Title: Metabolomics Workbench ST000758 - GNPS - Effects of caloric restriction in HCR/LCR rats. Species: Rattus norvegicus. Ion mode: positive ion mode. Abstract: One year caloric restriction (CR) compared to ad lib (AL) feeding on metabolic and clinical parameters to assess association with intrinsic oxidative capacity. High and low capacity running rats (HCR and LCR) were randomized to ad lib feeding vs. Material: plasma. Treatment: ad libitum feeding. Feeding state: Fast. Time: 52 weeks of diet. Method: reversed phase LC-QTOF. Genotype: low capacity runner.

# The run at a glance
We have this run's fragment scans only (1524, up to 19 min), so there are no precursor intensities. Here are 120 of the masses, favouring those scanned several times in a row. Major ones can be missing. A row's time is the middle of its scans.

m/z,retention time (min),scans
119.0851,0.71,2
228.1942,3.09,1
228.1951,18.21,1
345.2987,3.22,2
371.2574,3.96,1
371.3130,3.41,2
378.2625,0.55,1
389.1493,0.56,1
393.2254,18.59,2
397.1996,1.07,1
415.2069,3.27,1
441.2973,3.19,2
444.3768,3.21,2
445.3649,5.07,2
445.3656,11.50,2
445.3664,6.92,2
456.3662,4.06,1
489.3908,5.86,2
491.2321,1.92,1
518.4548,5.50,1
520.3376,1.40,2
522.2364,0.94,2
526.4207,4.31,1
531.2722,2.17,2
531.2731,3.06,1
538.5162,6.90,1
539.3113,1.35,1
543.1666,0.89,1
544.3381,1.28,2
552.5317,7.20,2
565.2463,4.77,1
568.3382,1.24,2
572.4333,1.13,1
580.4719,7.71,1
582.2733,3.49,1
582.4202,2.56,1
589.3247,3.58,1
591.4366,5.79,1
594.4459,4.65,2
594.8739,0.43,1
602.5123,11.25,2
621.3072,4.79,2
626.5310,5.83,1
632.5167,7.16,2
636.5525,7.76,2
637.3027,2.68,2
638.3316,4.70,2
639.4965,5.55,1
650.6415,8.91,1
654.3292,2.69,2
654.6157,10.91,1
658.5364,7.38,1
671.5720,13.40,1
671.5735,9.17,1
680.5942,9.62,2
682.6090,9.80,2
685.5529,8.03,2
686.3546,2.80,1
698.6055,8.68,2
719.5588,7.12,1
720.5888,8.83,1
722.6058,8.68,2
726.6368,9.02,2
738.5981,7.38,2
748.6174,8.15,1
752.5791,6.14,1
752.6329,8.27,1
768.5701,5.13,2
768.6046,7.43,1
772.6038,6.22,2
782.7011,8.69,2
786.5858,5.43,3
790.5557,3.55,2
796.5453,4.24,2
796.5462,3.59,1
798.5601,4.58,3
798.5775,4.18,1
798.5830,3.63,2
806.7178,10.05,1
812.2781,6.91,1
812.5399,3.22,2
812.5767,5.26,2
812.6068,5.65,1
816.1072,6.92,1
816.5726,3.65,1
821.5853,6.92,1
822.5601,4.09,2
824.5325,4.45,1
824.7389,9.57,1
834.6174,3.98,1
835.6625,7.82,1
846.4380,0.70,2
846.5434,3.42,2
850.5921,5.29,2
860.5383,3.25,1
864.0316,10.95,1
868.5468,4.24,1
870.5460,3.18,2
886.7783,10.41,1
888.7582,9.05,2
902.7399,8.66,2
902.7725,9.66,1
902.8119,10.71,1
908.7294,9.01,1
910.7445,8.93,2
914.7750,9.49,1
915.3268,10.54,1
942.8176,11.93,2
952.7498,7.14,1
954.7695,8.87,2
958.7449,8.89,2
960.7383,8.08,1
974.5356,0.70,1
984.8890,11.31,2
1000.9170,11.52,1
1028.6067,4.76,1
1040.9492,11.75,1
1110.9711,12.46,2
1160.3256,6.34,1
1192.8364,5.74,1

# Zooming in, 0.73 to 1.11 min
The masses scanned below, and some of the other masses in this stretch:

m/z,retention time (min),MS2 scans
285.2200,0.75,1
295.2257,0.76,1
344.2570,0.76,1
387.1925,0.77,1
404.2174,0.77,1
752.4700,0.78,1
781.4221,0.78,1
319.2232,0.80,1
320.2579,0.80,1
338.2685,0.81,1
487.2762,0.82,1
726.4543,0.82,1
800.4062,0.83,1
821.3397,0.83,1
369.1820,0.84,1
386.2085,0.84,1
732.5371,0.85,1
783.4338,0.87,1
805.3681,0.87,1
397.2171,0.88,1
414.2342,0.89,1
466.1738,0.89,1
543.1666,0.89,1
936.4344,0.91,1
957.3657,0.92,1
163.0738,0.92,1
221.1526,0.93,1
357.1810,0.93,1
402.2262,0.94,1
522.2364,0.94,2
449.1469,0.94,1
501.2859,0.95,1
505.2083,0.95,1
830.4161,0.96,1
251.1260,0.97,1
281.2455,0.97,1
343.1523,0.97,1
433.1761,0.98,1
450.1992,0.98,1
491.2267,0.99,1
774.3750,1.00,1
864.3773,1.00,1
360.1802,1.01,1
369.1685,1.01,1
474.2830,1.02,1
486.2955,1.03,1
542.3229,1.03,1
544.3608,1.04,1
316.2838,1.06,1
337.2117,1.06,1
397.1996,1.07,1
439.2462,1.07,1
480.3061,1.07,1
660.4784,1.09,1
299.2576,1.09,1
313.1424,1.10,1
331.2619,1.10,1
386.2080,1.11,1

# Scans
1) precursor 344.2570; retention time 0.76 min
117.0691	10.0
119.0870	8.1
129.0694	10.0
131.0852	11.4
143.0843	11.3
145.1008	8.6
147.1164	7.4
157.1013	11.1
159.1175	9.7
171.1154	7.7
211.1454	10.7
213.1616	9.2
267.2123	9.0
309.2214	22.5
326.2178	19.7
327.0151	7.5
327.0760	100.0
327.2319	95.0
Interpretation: Composition C22H34NO2+; not identified further.

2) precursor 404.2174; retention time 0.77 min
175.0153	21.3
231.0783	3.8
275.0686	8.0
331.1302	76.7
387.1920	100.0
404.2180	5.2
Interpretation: Likely metal adduct ion.

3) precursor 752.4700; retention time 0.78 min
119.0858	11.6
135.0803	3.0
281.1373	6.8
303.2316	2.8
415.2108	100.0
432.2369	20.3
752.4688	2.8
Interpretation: Small ions: 119.0858 C9H11+. Formula candidates: C37H71NO12P+ 0.13; C44H66NO9+ 0.11.

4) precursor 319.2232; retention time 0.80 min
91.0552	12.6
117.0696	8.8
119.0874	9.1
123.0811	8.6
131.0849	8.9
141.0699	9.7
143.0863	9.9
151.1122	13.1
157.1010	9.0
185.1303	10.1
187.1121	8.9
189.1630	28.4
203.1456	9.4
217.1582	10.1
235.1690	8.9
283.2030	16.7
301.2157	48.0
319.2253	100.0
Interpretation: Ion formula probably C20H31O3+.
Fragment ions: 91.0552 C7H7+ | 117.0696 C9H9+ | 123.0811 C8H11O+ (C12H20O2 lost) | 131.0849 C10H11+ (C10H20O3 lost) | 141.0699 C11H9+ | 143.0863 C11H11+ (C9H20O3 lost) | 151.1122 C10H15O+ (C10H16O2 lost) | 157.1010 C12H13+ (C8H18O3 lost) | 187.1121 C13H15O+ (C7H16O2 lost) | 189.1630 C14H21+ (C6H10O3 lost) | 217.1582 C15H21O+ (C5H10O2 lost) | 235.1690 C15H23O2+ (C5H8O lost) | 301.2157 C20H29O2+ (H2O lost) | 319.2253 C20H31O3+ precursor

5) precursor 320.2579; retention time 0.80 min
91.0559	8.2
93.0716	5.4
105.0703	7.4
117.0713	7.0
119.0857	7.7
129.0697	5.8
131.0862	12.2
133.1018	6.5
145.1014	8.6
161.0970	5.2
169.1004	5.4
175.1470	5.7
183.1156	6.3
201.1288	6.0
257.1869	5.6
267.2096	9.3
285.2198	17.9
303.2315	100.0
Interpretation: Composition C20H34NO2+; not identified further.
Fragment ions: 105.0703 C8H9+ | 119.0857 C9H11+ | 129.0697 C10H9+ | 131.0862 C10H11+ (C10H23NO2 lost) | 133.1018 C10H13+ (C10H21NO2 lost) | 145.1014 C11H13+ (C9H21NO2 lost) | 161.0970 C11H13O+ (C9H21NO lost) | 169.1004 C13H13+ | 175.1470 C13H19+ (C7H15NO2 lost) | 267.2096 C20H27+ (2 H2O + NH3 lost) | 285.2198 C20H29O+ (H2O + NH3 lost) | 303.2315 C20H31O2+ (NH3 lost)

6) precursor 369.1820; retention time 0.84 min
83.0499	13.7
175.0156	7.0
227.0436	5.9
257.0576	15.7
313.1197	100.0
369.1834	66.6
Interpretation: Ion formula probably C21H25N2O4+.
Fragment ions: 83.0499 C5H7O+ | 227.0436 C12H7N2O3+ (C9H18O lost) | 257.0576 C13H9N2O4+ (C8H16 lost) | 313.1197 C17H17N2O4+ (C4H8 lost) | 369.1834 C21H25N2O4+ precursor

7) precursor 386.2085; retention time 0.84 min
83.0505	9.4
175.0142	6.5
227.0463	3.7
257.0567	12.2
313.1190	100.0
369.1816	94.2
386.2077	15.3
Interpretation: Ion formula probably C19H33NO5P+.
Fragment ions: 175.0142 C6H8O4P+ | 257.0567 C11H14O5P+ (C8H19N lost) | 313.1190 C15H22O5P+ (C4H11N lost) | 369.1816 C19H30O5P+ (NH3 lost) | 386.2077 C19H33NO5P+ precursor

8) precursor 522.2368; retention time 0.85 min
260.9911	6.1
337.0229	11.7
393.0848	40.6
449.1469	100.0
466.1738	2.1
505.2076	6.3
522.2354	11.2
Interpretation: Formula candidates: C23H40NO10S+ 0.22.

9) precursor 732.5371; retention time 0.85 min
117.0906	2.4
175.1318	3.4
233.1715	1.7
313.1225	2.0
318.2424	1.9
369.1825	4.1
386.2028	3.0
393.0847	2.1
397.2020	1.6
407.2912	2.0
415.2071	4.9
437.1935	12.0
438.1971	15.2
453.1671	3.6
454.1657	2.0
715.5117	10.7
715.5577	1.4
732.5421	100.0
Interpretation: Neutral losses: NH3 to 715.5117.

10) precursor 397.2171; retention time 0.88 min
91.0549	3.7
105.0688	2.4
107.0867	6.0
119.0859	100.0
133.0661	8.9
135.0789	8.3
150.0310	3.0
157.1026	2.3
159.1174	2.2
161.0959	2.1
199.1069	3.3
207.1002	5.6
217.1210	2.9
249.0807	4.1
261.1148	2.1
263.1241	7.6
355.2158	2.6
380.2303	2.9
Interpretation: Small ions: 119.0859 C9H11+, 107.0867 C8H11+.

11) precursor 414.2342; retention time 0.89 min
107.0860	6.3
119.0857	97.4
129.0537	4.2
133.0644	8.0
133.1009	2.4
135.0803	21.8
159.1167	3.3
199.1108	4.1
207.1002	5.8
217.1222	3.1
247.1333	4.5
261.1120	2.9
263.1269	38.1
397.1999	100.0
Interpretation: Small ions: 119.0857 C9H11+, 107.0860 C8H11+.

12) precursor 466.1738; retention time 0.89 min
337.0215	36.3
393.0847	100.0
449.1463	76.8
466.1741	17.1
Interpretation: Ion formula probably C19H34NO8P2+. Another ion of the same compound would help confirm this.
Fragment ions: 337.0215 C11H15O8P2+ (C8H19N lost) | 393.0847 C15H23O8P2+ (C4H11N lost) | 449.1463 C19H31O8P2+ (NH3 lost) | 466.1741 C19H34NO8P2+ precursor

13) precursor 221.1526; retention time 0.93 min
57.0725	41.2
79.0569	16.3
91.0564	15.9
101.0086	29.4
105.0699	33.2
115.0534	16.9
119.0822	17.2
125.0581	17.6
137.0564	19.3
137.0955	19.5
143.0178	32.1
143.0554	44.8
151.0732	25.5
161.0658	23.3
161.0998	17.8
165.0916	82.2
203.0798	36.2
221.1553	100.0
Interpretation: Composition C14H21O2+; not identified further. Some main peaks are unassigned, so the spectrum may be mixed.

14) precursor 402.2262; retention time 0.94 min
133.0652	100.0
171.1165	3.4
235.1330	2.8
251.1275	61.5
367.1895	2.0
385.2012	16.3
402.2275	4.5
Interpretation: Ion formula probably C23H32NO5+.
Fragment ions: 133.0652 C9H9O+ | 251.1275 C14H19O4+ (C9H13NO lost) | 385.2012 C23H29O5+ (NH3 lost) | 402.2275 C23H32NO5+ precursor

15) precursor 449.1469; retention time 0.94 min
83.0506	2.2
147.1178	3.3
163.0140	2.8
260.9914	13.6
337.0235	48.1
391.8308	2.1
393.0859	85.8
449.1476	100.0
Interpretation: Tentatively CC(C)(C)c1ccc(OP2(=O)OCC3(COP(=O)(O)OC3)CO2)c(C(C)(C)C)c1 (C19H30O8P2, [M+H]+).
Fragment ions: 260.9914 C5H11O8P2+ (C14H20 lost) | 337.0235 C11H15O8P2+ (C8H16 lost) | 393.0859 C15H23O8P2+ (C4H8 lost) | 449.1476 C19H31O8P2+ precursor
Candidates for C19H30O8P2 [M+H]+, with the chance of each: 0.51 CC(C)(C)c1ccc(OP2(=O)OCC3(COP(=O)(O)OC3)CO2)c(C(C)(C)C)c1 | 0.49 not listed

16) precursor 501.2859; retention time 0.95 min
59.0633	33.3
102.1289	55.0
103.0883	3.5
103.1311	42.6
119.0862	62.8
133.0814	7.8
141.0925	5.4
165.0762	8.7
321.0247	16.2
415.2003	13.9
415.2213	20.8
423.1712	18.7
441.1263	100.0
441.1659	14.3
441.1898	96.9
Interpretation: Small ions: 119.0862 C9H11+, 102.1289 C6H16N+.

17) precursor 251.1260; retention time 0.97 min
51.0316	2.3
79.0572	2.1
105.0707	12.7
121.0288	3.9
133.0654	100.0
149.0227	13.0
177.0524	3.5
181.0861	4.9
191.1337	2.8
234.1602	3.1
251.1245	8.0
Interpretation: Ion C14H19O4+, likely [M+H]+ of C14H18O4; structure open.
Fragment ions: 105.0707 C8H9+ (C6H10O4 lost) | 133.0654 C9H9O+ (C5H10O3 lost) | 149.0227 C8H5O3+ (C6H14O lost) | 181.0861 C10H13O3+ (C4H6O lost)

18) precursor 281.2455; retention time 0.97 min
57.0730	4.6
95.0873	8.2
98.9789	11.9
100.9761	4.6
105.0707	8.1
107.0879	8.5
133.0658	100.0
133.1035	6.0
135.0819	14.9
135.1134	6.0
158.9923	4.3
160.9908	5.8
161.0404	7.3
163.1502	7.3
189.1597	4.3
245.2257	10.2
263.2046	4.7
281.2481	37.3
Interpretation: Ion formula probably C18H33O2+.

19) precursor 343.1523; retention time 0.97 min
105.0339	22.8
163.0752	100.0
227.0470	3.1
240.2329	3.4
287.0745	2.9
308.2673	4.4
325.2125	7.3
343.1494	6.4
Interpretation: Tentatively Di(propylene glycol) dibenzoate, CC(COCC(C)OC(=O)c1ccccc1)OC(=O)c1ccccc1 (C20H22O5, [M+H]+).
Fragment ions: 105.0339 C7H5O+ | 163.0752 C10H11O2+ (C10H12O3 lost)
Candidates for C20H22O5 [M+H]+, with the chance of each: 0.68 Di(propylene glycol) dibenzoate, CC(COCC(C)OC(=O)c1ccccc1)OC(=O)c1ccccc1 | 0.09 2-(2-benzoyloxypropoxy)propyl benzoate, CC(COC(=O)c1ccccc1)OCC(C)OC(=O)c1ccccc1 | 0.08 3-(3-benzoyloxypropoxy)propyl benzoate, O=C(OCCCOCCCOC(=O)c1ccccc1)c1ccccc1 | 0.08 2-(1-benzoyloxypropan-2-yloxy)propyl benzoate, CC(COC(=O)c1ccccc1)OC(C)COC(=O)c1ccccc1 | 0.07 not listed

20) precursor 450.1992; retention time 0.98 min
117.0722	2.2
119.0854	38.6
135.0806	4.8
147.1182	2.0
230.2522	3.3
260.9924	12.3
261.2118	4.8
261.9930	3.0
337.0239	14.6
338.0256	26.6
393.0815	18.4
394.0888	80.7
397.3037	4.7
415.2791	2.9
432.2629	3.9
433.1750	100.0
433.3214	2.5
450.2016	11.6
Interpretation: Neutral losses: NH3 to 433.1750. Small ions: 119.0854 C9H11+.

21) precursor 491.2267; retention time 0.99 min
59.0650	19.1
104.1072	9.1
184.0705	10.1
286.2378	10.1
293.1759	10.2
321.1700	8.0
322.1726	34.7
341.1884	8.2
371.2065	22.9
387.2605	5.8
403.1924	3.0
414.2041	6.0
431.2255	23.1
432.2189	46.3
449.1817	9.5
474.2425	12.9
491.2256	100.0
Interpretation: Neutral losses: C3H6 to 449.1817. Small ions: 104.1072 C5H14NO+.

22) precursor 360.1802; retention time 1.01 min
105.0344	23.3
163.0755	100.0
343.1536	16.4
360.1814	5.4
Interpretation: Comes out with scan 19, and together they fit one molecule, C20H22O5, as [M+H]+ there and [M+NH4]+ here. [M+NH4]+ of C20H22O5; a weak lead is Di(propylene glycol) dibenzoate, CC(COCC(C)OC(=O)c1ccccc1)OC(=O)c1ccccc1 or something close to it.
Fragment ions: 105.0344 C7H5O+ | 163.0755 C10H11O2+ (C10H15NO3 lost) | 343.1536 C20H23O5+ (NH3 lost) | 360.1814 C20H26NO5+ precursor
Candidates for C20H22O5 [M+NH4]+, with the chance of each: 0.40 Di(propylene glycol) dibenzoate, CC(COCC(C)OC(=O)c1ccccc1)OC(=O)c1ccccc1 | 0.08 3-(3-benzoyloxypropoxy)propyl benzoate, O=C(OCCCOCCCOC(=O)c1ccccc1)c1ccccc1 | 0.04 2-(2-benzoyloxypropoxy)propyl benzoate, CC(COC(=O)c1ccccc1)OCC(C)OC(=O)c1ccccc1 | 0.03 2-(1-benzoyloxypropan-2-yloxy)propyl benzoate, CC(COC(=O)c1ccccc1)OC(C)COC(=O)c1ccccc1 | 0.45 not listed

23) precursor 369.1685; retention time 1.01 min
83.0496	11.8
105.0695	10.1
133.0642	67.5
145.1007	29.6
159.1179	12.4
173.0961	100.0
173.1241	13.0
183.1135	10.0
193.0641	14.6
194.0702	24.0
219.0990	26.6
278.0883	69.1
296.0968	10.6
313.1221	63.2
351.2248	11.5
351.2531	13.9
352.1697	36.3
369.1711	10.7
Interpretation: Ion formula probably C22H25O5+. This scan alone may not settle the call.

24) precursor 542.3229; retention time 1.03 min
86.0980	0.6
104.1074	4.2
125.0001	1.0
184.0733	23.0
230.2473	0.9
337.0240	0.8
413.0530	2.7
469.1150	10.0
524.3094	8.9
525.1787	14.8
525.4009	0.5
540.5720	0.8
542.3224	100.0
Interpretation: Level 3: LPC 20:5 | C28H48NO7P | [M+H]+.
Fragment ions: 104.1074 C5H14NO+ | 125.0001 C2H6O4P+ | 184.0733 C5H15NO4P+ | 230.2473 C14H32NO+ | 542.3224 C28H49NO7P+ precursor

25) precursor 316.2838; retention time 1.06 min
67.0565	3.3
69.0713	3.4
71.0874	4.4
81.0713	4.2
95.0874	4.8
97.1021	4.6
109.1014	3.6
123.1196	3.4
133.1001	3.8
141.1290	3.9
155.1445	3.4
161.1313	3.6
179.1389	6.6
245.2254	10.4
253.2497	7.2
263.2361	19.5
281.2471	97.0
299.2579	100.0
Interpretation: Ion C18H38NO3+, likely [M+NH4]+ of C18H34O3; structure open.
Fragment ions: 97.1021 C7H13+ | 245.2254 C18H29+ | 263.2361 C18H31O+ (2 H2O + NH3 lost) | 281.2471 C18H33O2+ (H2O + NH3 lost) | 299.2579 C18H35O3+ (NH3 lost)
Candidates for C18H34O3 [M+NH4]+, with the chance of each: 0.19 10-Oxooctadecanoic acid, CCCCCCCCC(=O)CCCCCCCCC(=O)O | 0.13 FA 18:1+1O, CCCCCCCCC1OC1CCCCCCCC(=O)O | 0.10 9-Oxooctadecanoic acid, CCCCCCCCCC(=O)CCCCCCCC(=O)O | 0.03 8-oxo-octadecanoic acid, CCCCCCCCCCC(=O)CCCCCCC(=O)O | 0.03 12-Oxooctadecanoic acid, CCCCCCC(=O)CCCCCCCCCCC(=O)O | 0.52 not listed

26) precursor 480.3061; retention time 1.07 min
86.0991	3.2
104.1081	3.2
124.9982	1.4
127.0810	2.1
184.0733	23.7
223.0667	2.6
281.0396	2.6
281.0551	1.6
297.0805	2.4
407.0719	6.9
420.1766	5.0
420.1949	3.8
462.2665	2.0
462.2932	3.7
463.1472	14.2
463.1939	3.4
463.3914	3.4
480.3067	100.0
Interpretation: Fragments are those of a lysophosphatidylcholine. Mass fits LPC 15:1, C23H46NO7P, as [M+H]+. Double-bond position and branching are not determined.
Fragment ions: 104.1081 C5H14NO+ | 184.0733 C5H15NO4P+ | 480.3067 C23H47NO7P+ precursor

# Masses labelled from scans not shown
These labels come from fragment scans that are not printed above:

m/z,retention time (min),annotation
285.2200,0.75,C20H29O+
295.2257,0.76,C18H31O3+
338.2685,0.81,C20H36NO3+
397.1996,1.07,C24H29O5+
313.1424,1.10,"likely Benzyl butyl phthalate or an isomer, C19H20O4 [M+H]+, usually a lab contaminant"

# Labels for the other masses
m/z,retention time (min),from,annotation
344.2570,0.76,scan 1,probably C22H34NO2+
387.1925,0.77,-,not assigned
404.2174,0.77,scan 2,probably a metal adduct ion
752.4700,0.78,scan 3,not assigned
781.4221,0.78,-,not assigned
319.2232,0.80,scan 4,tentatively C20H31O3+
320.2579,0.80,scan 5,C20H34NO2+
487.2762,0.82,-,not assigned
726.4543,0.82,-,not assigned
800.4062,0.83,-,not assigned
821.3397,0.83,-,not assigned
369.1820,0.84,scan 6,tentatively C21H25N2O4+
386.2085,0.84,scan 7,tentatively C19H33NO5P+
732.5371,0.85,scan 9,not assigned
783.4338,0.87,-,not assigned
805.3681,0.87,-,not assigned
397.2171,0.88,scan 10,not assigned
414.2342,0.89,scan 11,not assigned
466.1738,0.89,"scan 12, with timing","probably [M+NH4]+ of the molecule that gives 449.1469 (C19H30O8P2), usually a lab contaminant"
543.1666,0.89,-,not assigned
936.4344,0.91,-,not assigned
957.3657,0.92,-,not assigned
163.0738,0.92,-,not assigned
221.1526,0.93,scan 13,probably C14H21O2+ (the spectrum may be mixed)
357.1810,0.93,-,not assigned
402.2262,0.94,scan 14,tentatively C23H32NO5+
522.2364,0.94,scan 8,not assigned
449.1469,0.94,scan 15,"tentatively CC(C)(C)c1ccc(OP2(=O)OCC3(COP(=O)(O)OC3)CO2)c(C(C)(C)C)c1, C19H30O8P2 [M+H]+, usually a lab contaminant"
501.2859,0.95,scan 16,not assigned
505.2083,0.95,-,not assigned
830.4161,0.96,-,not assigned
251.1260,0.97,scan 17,probably C14H18O4 [M+H]+
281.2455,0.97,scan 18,tentatively C18H33O2+
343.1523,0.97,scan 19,"tentatively Di(propylene glycol) dibenzoate, C20H22O5 [M+H]+, usually a lab contaminant"
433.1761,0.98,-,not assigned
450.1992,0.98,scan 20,not assigned
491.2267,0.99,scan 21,not assigned
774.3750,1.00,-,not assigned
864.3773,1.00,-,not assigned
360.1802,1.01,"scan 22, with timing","probably [M+NH4]+ of the molecule that gives 343.1523 (tentatively Di(propylene glycol) dibenzoate), usually a lab contaminant"
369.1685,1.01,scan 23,tentatively C22H25O5+
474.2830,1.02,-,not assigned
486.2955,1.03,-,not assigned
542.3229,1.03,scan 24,"LPC 20:5, C28H48NO7P [M+H]+"
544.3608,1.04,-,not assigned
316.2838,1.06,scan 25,probably C18H34O3 [M+NH4]+
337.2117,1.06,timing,probably [M+K]+ of the molecule that gives 316.2838 (C18H34O3)
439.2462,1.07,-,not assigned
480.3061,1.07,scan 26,"LPC 15:1, C23H46NO7P [M+H]+"
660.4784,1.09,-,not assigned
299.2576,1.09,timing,probably [M+H]+ of the molecule that gives 316.2838 (C18H34O3)
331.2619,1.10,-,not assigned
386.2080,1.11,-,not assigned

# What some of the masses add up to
- At 0.94 min, 2 masses probably come from one molecule, tentatively CC(C)(C)c1ccc(OP2(=O)OCC3(COP(=O)(O)OC3)CO2)c(C(C)(C)C)c1 (C19H30O8P2), usually a lab contaminant: 449.1469 [M+H]+ and 466.1738 [M+NH4]+.
- At 0.97 min, 2 masses probably come from one molecule, tentatively Di(propylene glycol) dibenzoate (C20H22O5), usually a lab contaminant: 343.1523 [M+H]+ and 360.1802 [M+NH4]+.
- At 1.06 min, 3 masses probably come from one molecule, C18H34O3: 316.2838 [M+NH4]+, 299.2576 [M+H]+ and 337.2117 [M+K]+.